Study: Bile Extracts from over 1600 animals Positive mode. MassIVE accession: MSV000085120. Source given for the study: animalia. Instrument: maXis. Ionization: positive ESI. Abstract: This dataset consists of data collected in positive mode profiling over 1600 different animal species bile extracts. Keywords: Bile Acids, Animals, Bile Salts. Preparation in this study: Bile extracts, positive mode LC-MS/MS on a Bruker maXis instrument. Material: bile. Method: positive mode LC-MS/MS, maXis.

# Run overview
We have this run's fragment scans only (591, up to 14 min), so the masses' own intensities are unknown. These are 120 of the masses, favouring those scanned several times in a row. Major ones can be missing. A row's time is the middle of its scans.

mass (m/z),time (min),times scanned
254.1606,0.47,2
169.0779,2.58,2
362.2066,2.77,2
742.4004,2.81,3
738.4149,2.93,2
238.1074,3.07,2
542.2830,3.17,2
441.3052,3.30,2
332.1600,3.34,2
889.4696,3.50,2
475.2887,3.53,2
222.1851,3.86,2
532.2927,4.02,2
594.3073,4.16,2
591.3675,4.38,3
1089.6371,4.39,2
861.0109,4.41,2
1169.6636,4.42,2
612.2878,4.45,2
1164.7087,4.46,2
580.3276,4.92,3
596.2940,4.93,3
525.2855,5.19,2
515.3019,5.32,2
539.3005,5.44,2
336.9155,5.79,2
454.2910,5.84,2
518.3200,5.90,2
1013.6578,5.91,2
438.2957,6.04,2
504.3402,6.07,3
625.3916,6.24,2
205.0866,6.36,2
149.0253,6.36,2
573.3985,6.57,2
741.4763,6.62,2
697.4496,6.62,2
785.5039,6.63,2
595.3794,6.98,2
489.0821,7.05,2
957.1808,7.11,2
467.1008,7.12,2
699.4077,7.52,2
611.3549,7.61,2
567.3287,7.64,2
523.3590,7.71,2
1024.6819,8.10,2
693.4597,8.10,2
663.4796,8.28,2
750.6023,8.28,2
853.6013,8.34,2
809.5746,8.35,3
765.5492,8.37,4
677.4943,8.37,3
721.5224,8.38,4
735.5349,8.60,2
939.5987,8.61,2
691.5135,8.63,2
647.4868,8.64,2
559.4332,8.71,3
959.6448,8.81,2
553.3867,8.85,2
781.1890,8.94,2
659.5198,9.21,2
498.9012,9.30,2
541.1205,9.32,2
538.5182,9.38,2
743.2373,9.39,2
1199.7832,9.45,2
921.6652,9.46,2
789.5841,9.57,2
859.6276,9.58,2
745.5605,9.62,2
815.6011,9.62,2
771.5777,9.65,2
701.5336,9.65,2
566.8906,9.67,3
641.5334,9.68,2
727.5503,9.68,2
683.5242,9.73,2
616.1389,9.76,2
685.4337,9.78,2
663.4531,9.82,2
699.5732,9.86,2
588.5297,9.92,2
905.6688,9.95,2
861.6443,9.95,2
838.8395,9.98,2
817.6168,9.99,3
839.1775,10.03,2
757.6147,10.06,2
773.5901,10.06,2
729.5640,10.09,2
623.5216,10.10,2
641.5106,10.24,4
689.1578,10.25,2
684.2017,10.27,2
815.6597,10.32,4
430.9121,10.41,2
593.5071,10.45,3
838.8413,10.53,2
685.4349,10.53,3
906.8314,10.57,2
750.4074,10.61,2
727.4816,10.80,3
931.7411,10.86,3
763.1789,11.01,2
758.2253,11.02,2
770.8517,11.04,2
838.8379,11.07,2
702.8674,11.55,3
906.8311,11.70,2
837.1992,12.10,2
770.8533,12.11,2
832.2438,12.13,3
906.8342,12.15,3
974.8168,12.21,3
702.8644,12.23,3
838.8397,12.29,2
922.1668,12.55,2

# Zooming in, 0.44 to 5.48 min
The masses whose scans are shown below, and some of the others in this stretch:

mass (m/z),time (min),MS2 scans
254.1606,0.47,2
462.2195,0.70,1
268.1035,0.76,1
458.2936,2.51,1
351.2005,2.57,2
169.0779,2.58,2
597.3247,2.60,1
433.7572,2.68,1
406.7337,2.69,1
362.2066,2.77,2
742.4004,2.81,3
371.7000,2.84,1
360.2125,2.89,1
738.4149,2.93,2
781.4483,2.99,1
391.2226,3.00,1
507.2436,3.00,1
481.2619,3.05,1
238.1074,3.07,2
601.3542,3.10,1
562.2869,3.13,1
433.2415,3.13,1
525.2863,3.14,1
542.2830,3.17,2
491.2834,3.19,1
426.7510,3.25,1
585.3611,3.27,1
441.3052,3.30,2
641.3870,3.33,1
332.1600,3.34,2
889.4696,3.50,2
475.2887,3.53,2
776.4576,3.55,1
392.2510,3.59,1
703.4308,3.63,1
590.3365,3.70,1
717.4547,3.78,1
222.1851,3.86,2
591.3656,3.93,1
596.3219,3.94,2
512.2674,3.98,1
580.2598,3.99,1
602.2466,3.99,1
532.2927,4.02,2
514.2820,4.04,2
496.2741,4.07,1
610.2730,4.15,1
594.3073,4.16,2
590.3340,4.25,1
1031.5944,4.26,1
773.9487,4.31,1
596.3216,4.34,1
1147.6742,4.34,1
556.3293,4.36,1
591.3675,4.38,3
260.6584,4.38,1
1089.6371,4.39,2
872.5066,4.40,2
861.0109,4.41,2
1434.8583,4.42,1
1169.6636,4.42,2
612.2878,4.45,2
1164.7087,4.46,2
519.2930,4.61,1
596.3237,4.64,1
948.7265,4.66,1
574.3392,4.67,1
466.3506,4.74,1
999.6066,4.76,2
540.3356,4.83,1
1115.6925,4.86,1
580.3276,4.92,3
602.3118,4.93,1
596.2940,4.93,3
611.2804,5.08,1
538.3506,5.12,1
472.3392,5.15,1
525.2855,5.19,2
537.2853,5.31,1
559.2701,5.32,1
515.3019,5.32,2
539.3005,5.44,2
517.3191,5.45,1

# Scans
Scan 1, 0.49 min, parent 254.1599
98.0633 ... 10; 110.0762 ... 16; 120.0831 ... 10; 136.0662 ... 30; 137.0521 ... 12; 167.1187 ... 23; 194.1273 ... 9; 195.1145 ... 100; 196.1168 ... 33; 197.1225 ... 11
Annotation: Tentative composition C11H20N5O2+. A better scan would help confirm this.

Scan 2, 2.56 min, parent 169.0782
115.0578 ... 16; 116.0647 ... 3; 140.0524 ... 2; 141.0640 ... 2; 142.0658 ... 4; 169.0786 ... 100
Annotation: Low-mass fragments fit 142.0658 C10H8N+. Candidate ion formulas, none certain: C8H13N2S+, score 0.39.

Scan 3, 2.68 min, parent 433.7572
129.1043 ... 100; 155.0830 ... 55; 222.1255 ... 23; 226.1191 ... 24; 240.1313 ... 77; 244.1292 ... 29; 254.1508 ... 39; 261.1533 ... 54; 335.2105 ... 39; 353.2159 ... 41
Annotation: Unassigned.

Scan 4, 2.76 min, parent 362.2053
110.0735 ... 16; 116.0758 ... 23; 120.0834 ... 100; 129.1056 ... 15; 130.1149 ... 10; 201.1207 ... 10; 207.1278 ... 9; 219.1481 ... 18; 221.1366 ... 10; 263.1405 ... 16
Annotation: Tentative composition C19H28N3O4+. A better scan would help confirm this. Some main peaks are unassigned, so the spectrum may be mixed.

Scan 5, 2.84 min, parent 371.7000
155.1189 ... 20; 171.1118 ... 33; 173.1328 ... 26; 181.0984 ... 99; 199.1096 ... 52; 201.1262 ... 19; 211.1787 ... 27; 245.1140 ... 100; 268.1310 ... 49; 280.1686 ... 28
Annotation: Low-mass fragments fit 155.1189 C8H15N2O+.

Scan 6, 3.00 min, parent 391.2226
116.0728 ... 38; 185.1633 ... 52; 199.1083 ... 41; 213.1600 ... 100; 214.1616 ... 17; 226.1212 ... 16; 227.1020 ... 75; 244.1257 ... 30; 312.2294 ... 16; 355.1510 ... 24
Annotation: No confident match or formula.

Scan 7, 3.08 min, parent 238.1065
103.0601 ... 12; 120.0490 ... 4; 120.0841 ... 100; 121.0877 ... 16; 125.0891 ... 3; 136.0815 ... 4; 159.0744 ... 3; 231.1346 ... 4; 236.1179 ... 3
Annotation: The ion is C12H16NO4+. A better scan would help confirm this. Some main peaks are unassigned, so the spectrum may be mixed.

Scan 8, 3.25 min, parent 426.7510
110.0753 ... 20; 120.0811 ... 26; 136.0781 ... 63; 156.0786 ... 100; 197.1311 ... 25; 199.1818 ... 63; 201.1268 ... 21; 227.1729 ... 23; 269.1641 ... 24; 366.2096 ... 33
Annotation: Low-mass fragments fit 120.0811 C8H10N+.

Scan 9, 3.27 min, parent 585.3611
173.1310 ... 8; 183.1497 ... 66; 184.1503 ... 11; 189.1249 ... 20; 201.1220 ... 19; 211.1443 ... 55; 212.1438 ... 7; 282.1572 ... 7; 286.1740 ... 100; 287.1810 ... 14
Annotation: Tentative composition C27H49N6O8+. This ion alone may not settle the call.
Peak formulas, by exact mass: 212.1438 C15H18N+; 211.1443 C11H19N2O2+; 201.1220 C9H17N2O3+; 183.1497 C10H19N2O+; 173.1310 C13H17+

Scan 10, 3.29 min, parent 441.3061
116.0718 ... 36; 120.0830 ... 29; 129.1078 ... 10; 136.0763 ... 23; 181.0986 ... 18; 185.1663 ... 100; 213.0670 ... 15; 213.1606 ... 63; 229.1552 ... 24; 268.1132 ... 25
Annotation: Likely formula C22H40N4O5 ([M+H]+, ion C22H41N4O5+). A better scan would help confirm this.
Peak formulas, by exact mass: 229.1552 C11H21N2O3+; 213.1606 C11H21N2O2+; 213.0670 C12H9N2O2+; 185.1663 C10H21N2O+; 136.0763 C8H10NO+; 116.0718 C5H10NO2+

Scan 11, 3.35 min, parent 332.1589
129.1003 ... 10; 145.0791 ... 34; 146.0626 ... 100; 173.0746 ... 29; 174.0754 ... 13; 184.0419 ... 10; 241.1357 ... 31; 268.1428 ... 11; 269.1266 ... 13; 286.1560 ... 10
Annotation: Tentative composition C17H22N3O4+. Some main peaks are unassigned, so the spectrum may be mixed.

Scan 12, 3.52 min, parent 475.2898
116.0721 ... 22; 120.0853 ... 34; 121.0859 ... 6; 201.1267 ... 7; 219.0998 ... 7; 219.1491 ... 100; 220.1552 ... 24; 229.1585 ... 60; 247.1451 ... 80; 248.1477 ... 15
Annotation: Tentative composition C25H39N4O5+.
Possible structures for C25H38N4O5 [M+H]+ (probability): 0.05 CCC(C)C(NC(=O)C(NC(=O)C(N)Cc1ccccc1)C(C)C)C(=O)N1CCCC1C(=O)O (in silico); 0.05 CC(C)CC(NC(=O)C(NC(=O)C(N)Cc1ccccc1)C(C)C)C(=O)N1CCCC1C(=O)O (in silico); 0.03 CC(C)CC(NC(=O)C(Cc1ccccc1)NC(=O)C(N)C(C)C)C(=O)N1CCCC1C(=O)O (in silico); 0.87 none of these
Peak formulas, by exact mass: 247.1451 C14H19N2O2+; 229.1585 C16H21O+; 219.1491 C13H19N2O+; 201.1267 C14H17O+

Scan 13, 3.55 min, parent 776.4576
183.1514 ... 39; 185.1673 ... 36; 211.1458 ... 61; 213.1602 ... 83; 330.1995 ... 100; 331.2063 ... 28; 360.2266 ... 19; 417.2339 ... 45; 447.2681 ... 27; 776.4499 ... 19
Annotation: No confident match or formula.

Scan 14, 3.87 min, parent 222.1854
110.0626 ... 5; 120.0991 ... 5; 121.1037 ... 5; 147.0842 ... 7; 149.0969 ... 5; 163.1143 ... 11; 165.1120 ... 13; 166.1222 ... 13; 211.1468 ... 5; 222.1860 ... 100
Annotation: Likely formula C14H23NO ([M+H]+, ion C14H24NO+).

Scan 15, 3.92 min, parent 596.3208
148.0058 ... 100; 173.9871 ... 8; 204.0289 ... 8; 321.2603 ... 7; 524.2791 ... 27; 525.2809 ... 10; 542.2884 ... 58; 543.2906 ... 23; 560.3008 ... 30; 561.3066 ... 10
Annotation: [M+Na]+ of C29H51NO8S; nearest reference CC(CCC(O)C(C)C(=O)NCCS(=O)(=O)O)C1CCC2C3C(O)CC4CC(O)CCC4(C)C3CC(O)C12C, or a close isomer.
Peak formulas, by exact mass: 148.0058 C4H6NO3S+

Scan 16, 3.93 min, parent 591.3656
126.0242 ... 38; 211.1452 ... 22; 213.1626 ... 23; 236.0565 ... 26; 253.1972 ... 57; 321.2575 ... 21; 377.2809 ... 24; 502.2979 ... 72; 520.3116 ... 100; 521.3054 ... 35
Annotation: Elutes with scan 15, and together they fit one molecule, C29H51NO8S, as [M+Na]+ there and [M+NH4]+ here. Tentatively CC(CCC(O)C(C)C(=O)NCCS(=O)(=O)O)C1CCC2C3C(O)CC4CC(O)CCC4(C)C3CC(O)C12C (C29H51NO8S, [M+NH4]+). Likely class: Steroids and steroid derivatives.
Possible structures for C29H51NO8S [M+NH4]+ (probability): 0.56 CC(CCC(O)C(C)C(=O)NCCS(=O)(=O)O)C1CCC2C3C(O)CC4CC(O)CCC4(C)C3CC(O)C12C; 0.44 none of these
Peak formulas, by exact mass: 521.3054 C28H45N2O5S+; 520.3116 C29H46NO5S+; 502.2979 C29H44NO4S+; 253.1972 C16H29S+; 213.1626 C16H21+; 211.1452 C11H19N2O2+

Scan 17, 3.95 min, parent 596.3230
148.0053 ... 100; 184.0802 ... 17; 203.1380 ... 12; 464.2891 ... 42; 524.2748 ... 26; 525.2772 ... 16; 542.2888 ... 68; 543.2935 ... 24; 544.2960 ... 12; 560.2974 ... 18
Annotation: Tentatively CC(CCC(O)C(C)C(=O)NCCS(=O)(=O)O)C1CCC2C3C(O)CC4CC(O)CCC4(C)C3CC(O)C12C or a related isomer (C29H51NO8S, [M+Na]+). Likely class: Steroids and steroid derivatives.
Possible structures for C29H51NO8S [M+Na]+ (probability): 0.20 CC(CCC(O)C(C)C(=O)NCCS(=O)(=O)O)C1CCC2C3C(O)CC4CC(O)CCC4(C)C3CC(O)C12C; 0.80 none of these
Peak formulas, by exact mass: 148.0053 C4H6NO3S+

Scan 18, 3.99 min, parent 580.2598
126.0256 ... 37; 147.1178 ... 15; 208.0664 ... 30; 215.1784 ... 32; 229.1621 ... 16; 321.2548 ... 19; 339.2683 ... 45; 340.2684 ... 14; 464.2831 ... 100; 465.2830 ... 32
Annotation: [M+H]+ of C26H45NO9S2; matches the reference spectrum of CC(CCC(=O)NCCS(=O)(=O)O)C1CCC2C3CCC4CC(OS(=O)(=O)O)CCC4(C)C3CC(O)C12C.
Peak formulas, by exact mass: 340.2684 C20H38NOS+; 321.2548 C24H33+; 229.1621 C13H25OS+; 215.1784 C16H23+; 147.1178 C11H15+

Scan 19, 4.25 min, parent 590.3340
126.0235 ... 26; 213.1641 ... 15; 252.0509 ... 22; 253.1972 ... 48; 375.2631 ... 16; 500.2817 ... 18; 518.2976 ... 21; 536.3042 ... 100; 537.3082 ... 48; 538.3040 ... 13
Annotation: Level 3: related to the [M+H]+ ion of a known compound, CC(CCC(O)C(C)C(=O)NCCS(=O)(=O)O)C1CCC2C3C(O)CC4CC(O)CCC4(C)C3CC(O)C12C, with +O (+15.9949 Da). Ion C29H52NO9S+, neutral C29H51NO9S. The formula is firmer than the structure.
Peak formulas, by exact mass: 538.3040 C25H48NO9S+ (loss of C4H4); 536.3042 C29H46NO6S+ (loss of 3 H2O); 253.1972 C16H29S+; 213.1641 C16H21+

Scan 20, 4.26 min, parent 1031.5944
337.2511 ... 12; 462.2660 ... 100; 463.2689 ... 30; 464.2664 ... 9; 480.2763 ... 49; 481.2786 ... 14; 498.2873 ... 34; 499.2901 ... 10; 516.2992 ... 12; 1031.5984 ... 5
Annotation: The ion is C52H91N2O14S2+.

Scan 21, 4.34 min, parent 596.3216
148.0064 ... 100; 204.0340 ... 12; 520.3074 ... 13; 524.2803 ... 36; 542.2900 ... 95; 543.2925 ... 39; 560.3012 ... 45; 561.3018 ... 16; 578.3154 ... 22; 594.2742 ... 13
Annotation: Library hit: CC(CCC(O)C(C)C(=O)NCCS(=O)(=O)O)C1CCC2C3C(O)CC4CC(O)CCC4(C)C3CC(O)C12C; C29H51NO8S; [M+Na]+. Stereochemistry is not determined.
Peak formulas, by exact mass: 578.3154 C29H49NNaO7S+ (loss of H2O); 204.0340 C7H10NO4S+; 148.0064 C4H6NO3S+

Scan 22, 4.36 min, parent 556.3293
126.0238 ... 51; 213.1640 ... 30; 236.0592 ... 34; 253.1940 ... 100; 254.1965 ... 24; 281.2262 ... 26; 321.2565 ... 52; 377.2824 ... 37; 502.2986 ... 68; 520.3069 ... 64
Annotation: The ion is C29H50NO7S+. Likely class: Steroids and steroid derivatives.
Peak formulas, by exact mass: 520.3069 C29H46NO5S+ (loss of 2 H2O); 502.2986 C29H44NO4S+ (loss of 3 H2O); 377.2824 C27H37O+; 281.2262 C21H29+; 253.1940 C19H25+; 236.0592 C8H14NO5S+; 213.1640 C16H21+

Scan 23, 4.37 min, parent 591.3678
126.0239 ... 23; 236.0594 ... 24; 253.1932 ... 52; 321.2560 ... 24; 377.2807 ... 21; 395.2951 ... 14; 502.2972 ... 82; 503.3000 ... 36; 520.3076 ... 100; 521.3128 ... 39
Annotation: Comes out with scan 21, and together they fit one molecule, C29H51NO8S, as [M+Na]+ there and [M+NH4]+ here. Tentatively CC(CCC(O)C(C)C(=O)NCCS(=O)(=O)O)C1CCC2C3C(O)CC4CC(O)CCC4(C)C3CC(O)C12C (C29H51NO8S, [M+NH4]+). Likely class: Steroids and steroid derivatives.
Possible structures for C29H51NO8S [M+NH4]+ (probability): 0.58 CC(CCC(O)C(C)C(=O)NCCS(=O)(=O)O)C1CCC2C3C(O)CC4CC(O)CCC4(C)C3CC(O)C12C; 0.42 none of these
Peak formulas, by exact mass: 520.3076 C29H46NO5S+; 502.2972 C29H44NO4S+; 253.1932 C19H25+; 236.0594 C8H14NO5S+

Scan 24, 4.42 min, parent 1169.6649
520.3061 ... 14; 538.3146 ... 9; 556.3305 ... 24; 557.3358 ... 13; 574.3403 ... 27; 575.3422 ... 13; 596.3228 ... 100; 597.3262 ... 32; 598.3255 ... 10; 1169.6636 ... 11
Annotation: Tentative composition C58H102N2NaO16S2+. This ion alone may not settle the call. Some main peaks are unassigned, so the spectrum may be mixed.

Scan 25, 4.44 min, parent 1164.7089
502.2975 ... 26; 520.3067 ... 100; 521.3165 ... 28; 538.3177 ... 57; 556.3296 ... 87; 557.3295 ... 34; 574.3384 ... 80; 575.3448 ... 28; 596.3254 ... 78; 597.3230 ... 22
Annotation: The ion is C58H106N3O16S2+. This ion alone may not settle the call. Some main peaks are unassigned, so the spectrum may be mixed.

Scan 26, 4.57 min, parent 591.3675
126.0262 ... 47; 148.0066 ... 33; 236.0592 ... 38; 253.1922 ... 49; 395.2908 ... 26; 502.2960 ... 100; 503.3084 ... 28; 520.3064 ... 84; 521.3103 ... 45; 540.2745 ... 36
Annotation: This mass peaks at the same time as that of scan 21, and together they fit one molecule, C29H51NO8S, as [M+Na]+ there and [M+NH4]+ here. Tentatively CC(CCC(O)C(C)C(=O)NCCS(=O)(=O)O)C1CCC2C3C(O)CC4CC(O)CCC4(C)C3CC(O)C12C or a related isomer (C29H51NO8S, [M+NH4]+).
Possible structures for C29H51NO8S [M+NH4]+ (probability): 0.24 CC(CCC(O)C(C)C(=O)NCCS(=O)(=O)O)C1CCC2C3C(O)CC4CC(O)CCC4(C)C3CC(O)C12C; 0.76 none of these
Peak formulas, by exact mass: 521.3103 C26H49O8S+ (loss of C3H6N2); 520.3064 C29H46NO5S+; 502.2960 C29H44NO4S+; 253.1922 C14H25N2O2+; 236.0592 C8H14NO5S+; 148.0066 C4H6NO3S+

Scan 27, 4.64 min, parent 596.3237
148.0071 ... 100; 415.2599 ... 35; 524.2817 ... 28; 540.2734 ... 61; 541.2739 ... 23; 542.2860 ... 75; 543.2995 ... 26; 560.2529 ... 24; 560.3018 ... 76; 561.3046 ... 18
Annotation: Tentatively CC(CCC(O)C(C)C(=O)NCCS(=O)(=O)O)C1CCC2C3C(O)CC4CC(O)CCC4(C)C3CC(O)C12C or a related isomer (C29H51NO8S, [M+Na]+).
Possible structures for C29H51NO8S [M+Na]+ (probability): 0.21 CC(CCC(O)C(C)C(=O)NCCS(=O)(=O)O)C1CCC2C3C(O)CC4CC(O)CCC4(C)C3CC(O)C12C; 0.79 none of these
Peak formulas, by exact mass: 148.0071 C4H6NO3S+

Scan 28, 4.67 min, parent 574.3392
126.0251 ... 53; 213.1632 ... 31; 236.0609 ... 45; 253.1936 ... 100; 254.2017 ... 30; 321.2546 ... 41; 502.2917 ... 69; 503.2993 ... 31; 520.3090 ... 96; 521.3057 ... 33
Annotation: Comes out with scan 27, and the two masses fit one molecule, C29H51NO8S, as [M+Na]+ there and [M+H]+ here. [M+H]+ of C29H51NO8S; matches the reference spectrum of CC(CCC(O)C(C)C(=O)NCCS(=O)(=O)O)C1CCC2C3C(O)CC4CC(O)CCC4(C)C3CC(O)C12C.
Peak formulas, by exact mass: 520.3090 C29H46NO5S+ (loss of 3 H2O); 503.2993 C26H47O7S+ (loss of C3H5NO); 253.1936 C19H25+; 213.1632 C16H21+

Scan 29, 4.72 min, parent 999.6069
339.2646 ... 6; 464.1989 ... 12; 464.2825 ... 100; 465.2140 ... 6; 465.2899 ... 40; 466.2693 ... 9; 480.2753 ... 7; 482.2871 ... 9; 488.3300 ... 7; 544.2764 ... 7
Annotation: Tentative composition C52H91N2O12S2+.

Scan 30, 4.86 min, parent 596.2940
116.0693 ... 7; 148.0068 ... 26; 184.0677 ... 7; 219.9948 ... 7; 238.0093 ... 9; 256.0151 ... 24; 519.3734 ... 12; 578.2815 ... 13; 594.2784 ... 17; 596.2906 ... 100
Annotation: Losses from the precursor: H2O to 578.2815. Low-mass fragments fit 116.0693 C5H10NO2+. Candidate ion formulas, none certain: C30H47NO9P+, score 0.27.

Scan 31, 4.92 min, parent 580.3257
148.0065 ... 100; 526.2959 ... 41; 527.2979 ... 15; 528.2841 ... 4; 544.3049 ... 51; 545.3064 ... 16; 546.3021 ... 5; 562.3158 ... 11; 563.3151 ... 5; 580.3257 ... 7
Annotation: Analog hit: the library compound | CC(CCC(O)C(C)C(=O)NCCS(=O)(=O)O)C1CCC2C3C(O)CC4CC(O)CCC4(C)C3CC(O)C12C | [M+Na]+ | delta -15.9949 | -O. Formula C29H51NO7S, [M+Na]+. The link is tentative.
Peak formulas, by exact mass: 580.3257 C29H51NNaO7S+ (precursor); 562.3158 C29H49NNaO6S+ (loss of H2O); 148.0065 C4H6NO3S+

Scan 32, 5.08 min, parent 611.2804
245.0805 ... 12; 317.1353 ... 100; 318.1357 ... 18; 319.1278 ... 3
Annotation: Tentative composition C32H44NaO10+.
Peak formulas, by exact mass: 245.0805 C14H13O4+

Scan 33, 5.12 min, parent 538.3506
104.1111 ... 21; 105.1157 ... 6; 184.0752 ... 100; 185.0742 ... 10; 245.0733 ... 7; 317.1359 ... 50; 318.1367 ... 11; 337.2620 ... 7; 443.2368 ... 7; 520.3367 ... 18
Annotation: A weak lead: LPC 18:1;O, C26H52NO8P, [M+H]+.
Peak formulas, by exact mass: 520.3367 C26H51NO7P+ (loss of H2O); 317.1359 C11H26O8P+; 184.0752 C12H10NO+

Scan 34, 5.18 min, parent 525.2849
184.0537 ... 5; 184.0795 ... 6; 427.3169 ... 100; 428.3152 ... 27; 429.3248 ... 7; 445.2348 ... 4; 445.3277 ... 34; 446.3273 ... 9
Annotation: Likely formula C26H46O7S ([M+Na]+, ion C26H46NaO7S+).
Peak formulas, by exact mass: 445.3277 C26H46NaO4+ (loss of SO3); 427.3169 C26H44NaO3+ (loss of H2O4S)

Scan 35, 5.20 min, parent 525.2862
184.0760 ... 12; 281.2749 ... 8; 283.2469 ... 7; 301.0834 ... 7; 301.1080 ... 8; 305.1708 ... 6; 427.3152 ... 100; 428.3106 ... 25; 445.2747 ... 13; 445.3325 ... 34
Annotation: Likely formula C26H46O7S ([M+Na]+, ion C26H46NaO7S+). A better scan would help confirm this.
Peak formulas, by exact mass: 445.2747 C25H42NaO3S+ (loss of CH4O4); 427.3152 C26H44NaO3+ (loss of H2O4S); 305.1708 C16H26NaO4+; 283.2469 C18H35S+

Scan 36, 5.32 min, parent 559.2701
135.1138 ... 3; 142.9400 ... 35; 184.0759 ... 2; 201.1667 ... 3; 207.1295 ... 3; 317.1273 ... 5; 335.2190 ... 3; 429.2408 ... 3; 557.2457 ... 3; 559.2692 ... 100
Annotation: Unknown.

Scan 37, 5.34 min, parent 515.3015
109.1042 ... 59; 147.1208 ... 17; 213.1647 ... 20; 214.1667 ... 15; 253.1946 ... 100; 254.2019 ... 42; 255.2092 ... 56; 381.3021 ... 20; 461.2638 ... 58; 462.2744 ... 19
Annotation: Likely formula C27H48O8S ([M+H-H2O]+, ion C27H47O7S+). A better scan would help confirm this.
Peak formulas, by exact mass: 381.3021 C23H41O4+; 255.2092 C19H27+; 253.1946 C19H25+; 213.1647 C16H21+; 147.1208 C8H19S+

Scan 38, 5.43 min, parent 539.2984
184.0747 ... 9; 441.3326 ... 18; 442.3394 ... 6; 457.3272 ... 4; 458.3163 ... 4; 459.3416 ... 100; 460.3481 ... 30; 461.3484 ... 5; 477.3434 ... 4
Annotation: Likely formula C27H48O7S ([M+Na]+, ion C27H48NaO7S+). Likely class: Steroids and steroid derivatives.
Peak formulas, by exact mass: 459.3416 C27H48NaO4+ (loss of SO3); 441.3326 C27H46NaO3+ (loss of H2O4S)

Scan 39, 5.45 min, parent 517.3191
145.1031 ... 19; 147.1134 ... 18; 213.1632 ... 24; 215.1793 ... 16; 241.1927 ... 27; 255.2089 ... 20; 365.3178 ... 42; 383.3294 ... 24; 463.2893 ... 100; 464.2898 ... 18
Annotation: Elutes with scan 38, and together they fit one molecule, C27H48O7S, as [M+Na]+ there and [M+H]+ here. The ion is then C27H49O7S+.
Possible structures for C27H48O7S [M+H]+ (probability): 0.13 CC(CCCC(C)C1CCC2C3C(O)CC4CC(O)CCC4(C)C3CC(O)C12C)COS(=O)(=O)O (in silico); 0.87 none of these
Peak formulas, by exact mass: 463.2893 C27H43O4S+ (loss of 3 H2O); 255.2089 C19H27+; 241.1927 C18H25+; 215.1793 C16H23+; 213.1632 C16H21+; 145.1031 C8H17S+

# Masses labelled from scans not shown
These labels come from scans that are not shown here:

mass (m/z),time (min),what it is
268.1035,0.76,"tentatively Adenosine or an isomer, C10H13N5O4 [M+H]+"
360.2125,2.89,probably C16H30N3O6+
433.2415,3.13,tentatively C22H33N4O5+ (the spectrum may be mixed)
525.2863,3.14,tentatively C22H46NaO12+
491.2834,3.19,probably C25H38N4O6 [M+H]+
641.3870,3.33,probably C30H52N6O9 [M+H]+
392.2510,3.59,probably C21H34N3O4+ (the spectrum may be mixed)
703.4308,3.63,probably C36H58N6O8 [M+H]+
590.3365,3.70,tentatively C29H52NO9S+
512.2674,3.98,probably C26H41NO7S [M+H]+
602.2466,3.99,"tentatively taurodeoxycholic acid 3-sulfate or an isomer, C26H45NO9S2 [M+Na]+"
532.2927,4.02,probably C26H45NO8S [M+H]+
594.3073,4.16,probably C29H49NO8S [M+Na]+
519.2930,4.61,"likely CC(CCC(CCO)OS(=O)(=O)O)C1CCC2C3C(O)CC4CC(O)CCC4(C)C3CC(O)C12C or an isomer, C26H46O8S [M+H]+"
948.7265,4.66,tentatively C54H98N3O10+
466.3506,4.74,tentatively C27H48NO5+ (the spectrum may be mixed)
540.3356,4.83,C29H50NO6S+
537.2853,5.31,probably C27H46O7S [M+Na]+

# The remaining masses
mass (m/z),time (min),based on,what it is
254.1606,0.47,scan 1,tentatively C11H20N5O2+
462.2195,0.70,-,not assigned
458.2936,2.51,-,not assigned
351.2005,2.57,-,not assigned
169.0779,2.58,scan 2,not assigned
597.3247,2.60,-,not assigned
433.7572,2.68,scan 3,not assigned
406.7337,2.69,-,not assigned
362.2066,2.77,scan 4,tentatively C19H28N3O4+ (the spectrum may be mixed)
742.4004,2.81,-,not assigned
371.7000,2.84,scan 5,not assigned
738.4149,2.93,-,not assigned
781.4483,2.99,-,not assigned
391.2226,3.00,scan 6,not assigned
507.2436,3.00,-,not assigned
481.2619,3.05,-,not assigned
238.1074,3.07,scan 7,probably C12H16NO4+ (the spectrum may be mixed)
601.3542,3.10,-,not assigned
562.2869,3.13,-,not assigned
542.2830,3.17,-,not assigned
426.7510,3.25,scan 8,not assigned
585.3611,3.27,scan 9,tentatively C27H49N6O8+
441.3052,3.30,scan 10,probably C22H40N4O5 [M+H]+
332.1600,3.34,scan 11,tentatively C17H22N3O4+ (the spectrum may be mixed)
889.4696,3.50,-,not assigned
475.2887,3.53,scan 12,tentatively C25H39N4O5+
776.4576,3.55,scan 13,not assigned
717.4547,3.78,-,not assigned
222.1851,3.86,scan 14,probably C14H23NO [M+H]+
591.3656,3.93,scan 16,"tentatively CC(CCC(O)C(C)C(=O)NCCS(=O)(=O)O)C1CCC2C3C(O)CC4CC(O)CCC4(C)C3CC(O)C12C, C29H51NO8S [M+NH4]+"
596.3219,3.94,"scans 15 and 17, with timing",probably [M+Na]+ of the molecule that gives 591.3656 (C29H51NO8S)
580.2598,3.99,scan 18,"putatively CC(CCC(=O)NCCS(=O)(=O)O)C1CCC2C3CCC4CC(OS(=O)(=O)O)CCC4(C)C3CC(O)C12C, C26H45NO9S2 [M+H]+"
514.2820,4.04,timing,probably [M+H-H2O]+ of the molecule that gives 532.2927 (C26H45NO8S)
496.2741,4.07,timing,probably [M+H-2H2O]+ of the molecule that gives 532.2927 (C26H45NO8S)
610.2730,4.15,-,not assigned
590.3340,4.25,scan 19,probably C29H51NO9S [M+H]+
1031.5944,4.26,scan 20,C52H91N2O14S2+
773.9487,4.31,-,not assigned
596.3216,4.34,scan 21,"putatively CC(CCC(O)C(C)C(=O)NCCS(=O)(=O)O)C1CCC2C3C(O)CC4CC(O)CCC4(C)C3CC(O)C12C, C29H51NO8S [M+Na]+"
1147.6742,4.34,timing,probably [2M+H]+ of the molecule that gives 596.3216 (C29H51NO8S)
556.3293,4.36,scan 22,C29H50NO7S+
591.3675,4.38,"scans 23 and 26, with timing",probably [M+NH4]+ of the molecule that gives 596.3216 (C29H51NO8S)
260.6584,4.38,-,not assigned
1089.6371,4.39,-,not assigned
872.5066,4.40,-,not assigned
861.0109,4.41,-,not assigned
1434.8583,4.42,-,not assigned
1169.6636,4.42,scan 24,tentatively C58H102N2NaO16S2+ (the spectrum may be mixed)
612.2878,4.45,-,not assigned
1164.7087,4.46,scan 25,probably C58H106N3O16S2+ (the spectrum may be mixed)
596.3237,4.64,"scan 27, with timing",probably [M+Na]+ of the molecule that gives 574.3392 (C29H51NO8S)
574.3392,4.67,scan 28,"putatively CC(CCC(O)C(C)C(=O)NCCS(=O)(=O)O)C1CCC2C3C(O)CC4CC(O)CCC4(C)C3CC(O)C12C, C29H51NO8S [M+H]+"
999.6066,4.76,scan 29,tentatively C52H91N2O12S2+
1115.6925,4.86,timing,probably [2M+H]+ of the molecule that gives 580.3276 (C29H51NO7S)
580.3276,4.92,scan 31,probably C29H51NO7S [M+Na]+
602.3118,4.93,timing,probably [M+2Na-H]+ of the molecule that gives 580.3276 (C29H51NO7S)
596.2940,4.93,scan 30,not assigned
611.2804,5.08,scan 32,tentatively C32H44NaO10+
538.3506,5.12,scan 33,"tentatively LPC 18:1;O, C26H52NO8P [M+H]+"
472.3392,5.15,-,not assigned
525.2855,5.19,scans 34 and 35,probably C26H46O7S [M+Na]+
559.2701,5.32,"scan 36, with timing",probably [M+2Na-H]+ of the molecule that gives 537.2853 (C27H46O7S)
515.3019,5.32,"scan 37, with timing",probably [M+H]+ of the molecule that gives 537.2853 (C27H46O7S)
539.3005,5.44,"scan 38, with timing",probably [M+Na]+ of the molecule that gives 517.3191 (C27H48O7S)
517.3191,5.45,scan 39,probably C27H48O7S [M+H]+

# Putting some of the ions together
- At 3.93 min, 2 masses probably come from one molecule, tentatively CC(CCC(O)C(C)C(=O)NCCS(=O)(=O)O)C1CCC2C3C(O)CC4CC(O)CCC4(C)C3CC(O)C12C (C29H51NO8S): 591.3656 [M+NH4]+ and 596.3219 [M+Na]+.
- At 4.02 min, 3 masses probably come from one molecule, C26H45NO8S: 532.2927 [M+H]+, 514.2820 [M+H-H2O]+ and 496.2741 [M+H-2H2O]+.
- At 4.34 min, 3 masses probably come from one molecule, putatively CC(CCC(O)C(C)C(=O)NCCS(=O)(=O)O)C1CCC2C3C(O)CC4CC(O)CCC4(C)C3CC(O)C12C (C29H51NO8S): 596.3216 [M+Na]+, 591.3675 [M+NH4]+ and 1147.6742 [2M+H]+.
- At 4.67 min, 2 masses probably come from one molecule, putatively CC(CCC(O)C(C)C(=O)NCCS(=O)(=O)O)C1CCC2C3C(O)CC4CC(O)CCC4(C)C3CC(O)C12C (C29H51NO8S): 574.3392 [M+H]+ and 596.3237 [M+Na]+.
- At 4.92 min, 3 masses probably come from one molecule, C29H51NO7S: 580.3276 [M+Na]+, 602.3118 [M+2Na-H]+ and 1115.6925 [2M+H]+.
- At 5.31 min, 3 masses probably come from one molecule, C27H46O7S: 537.2853 [M+Na]+, 515.3019 [M+H]+ and 559.2701 [M+2Na-H]+.
- At 5.45 min, 2 masses probably come from one molecule, C27H48O7S: 517.3191 [M+H]+ and 539.3005 [M+Na]+.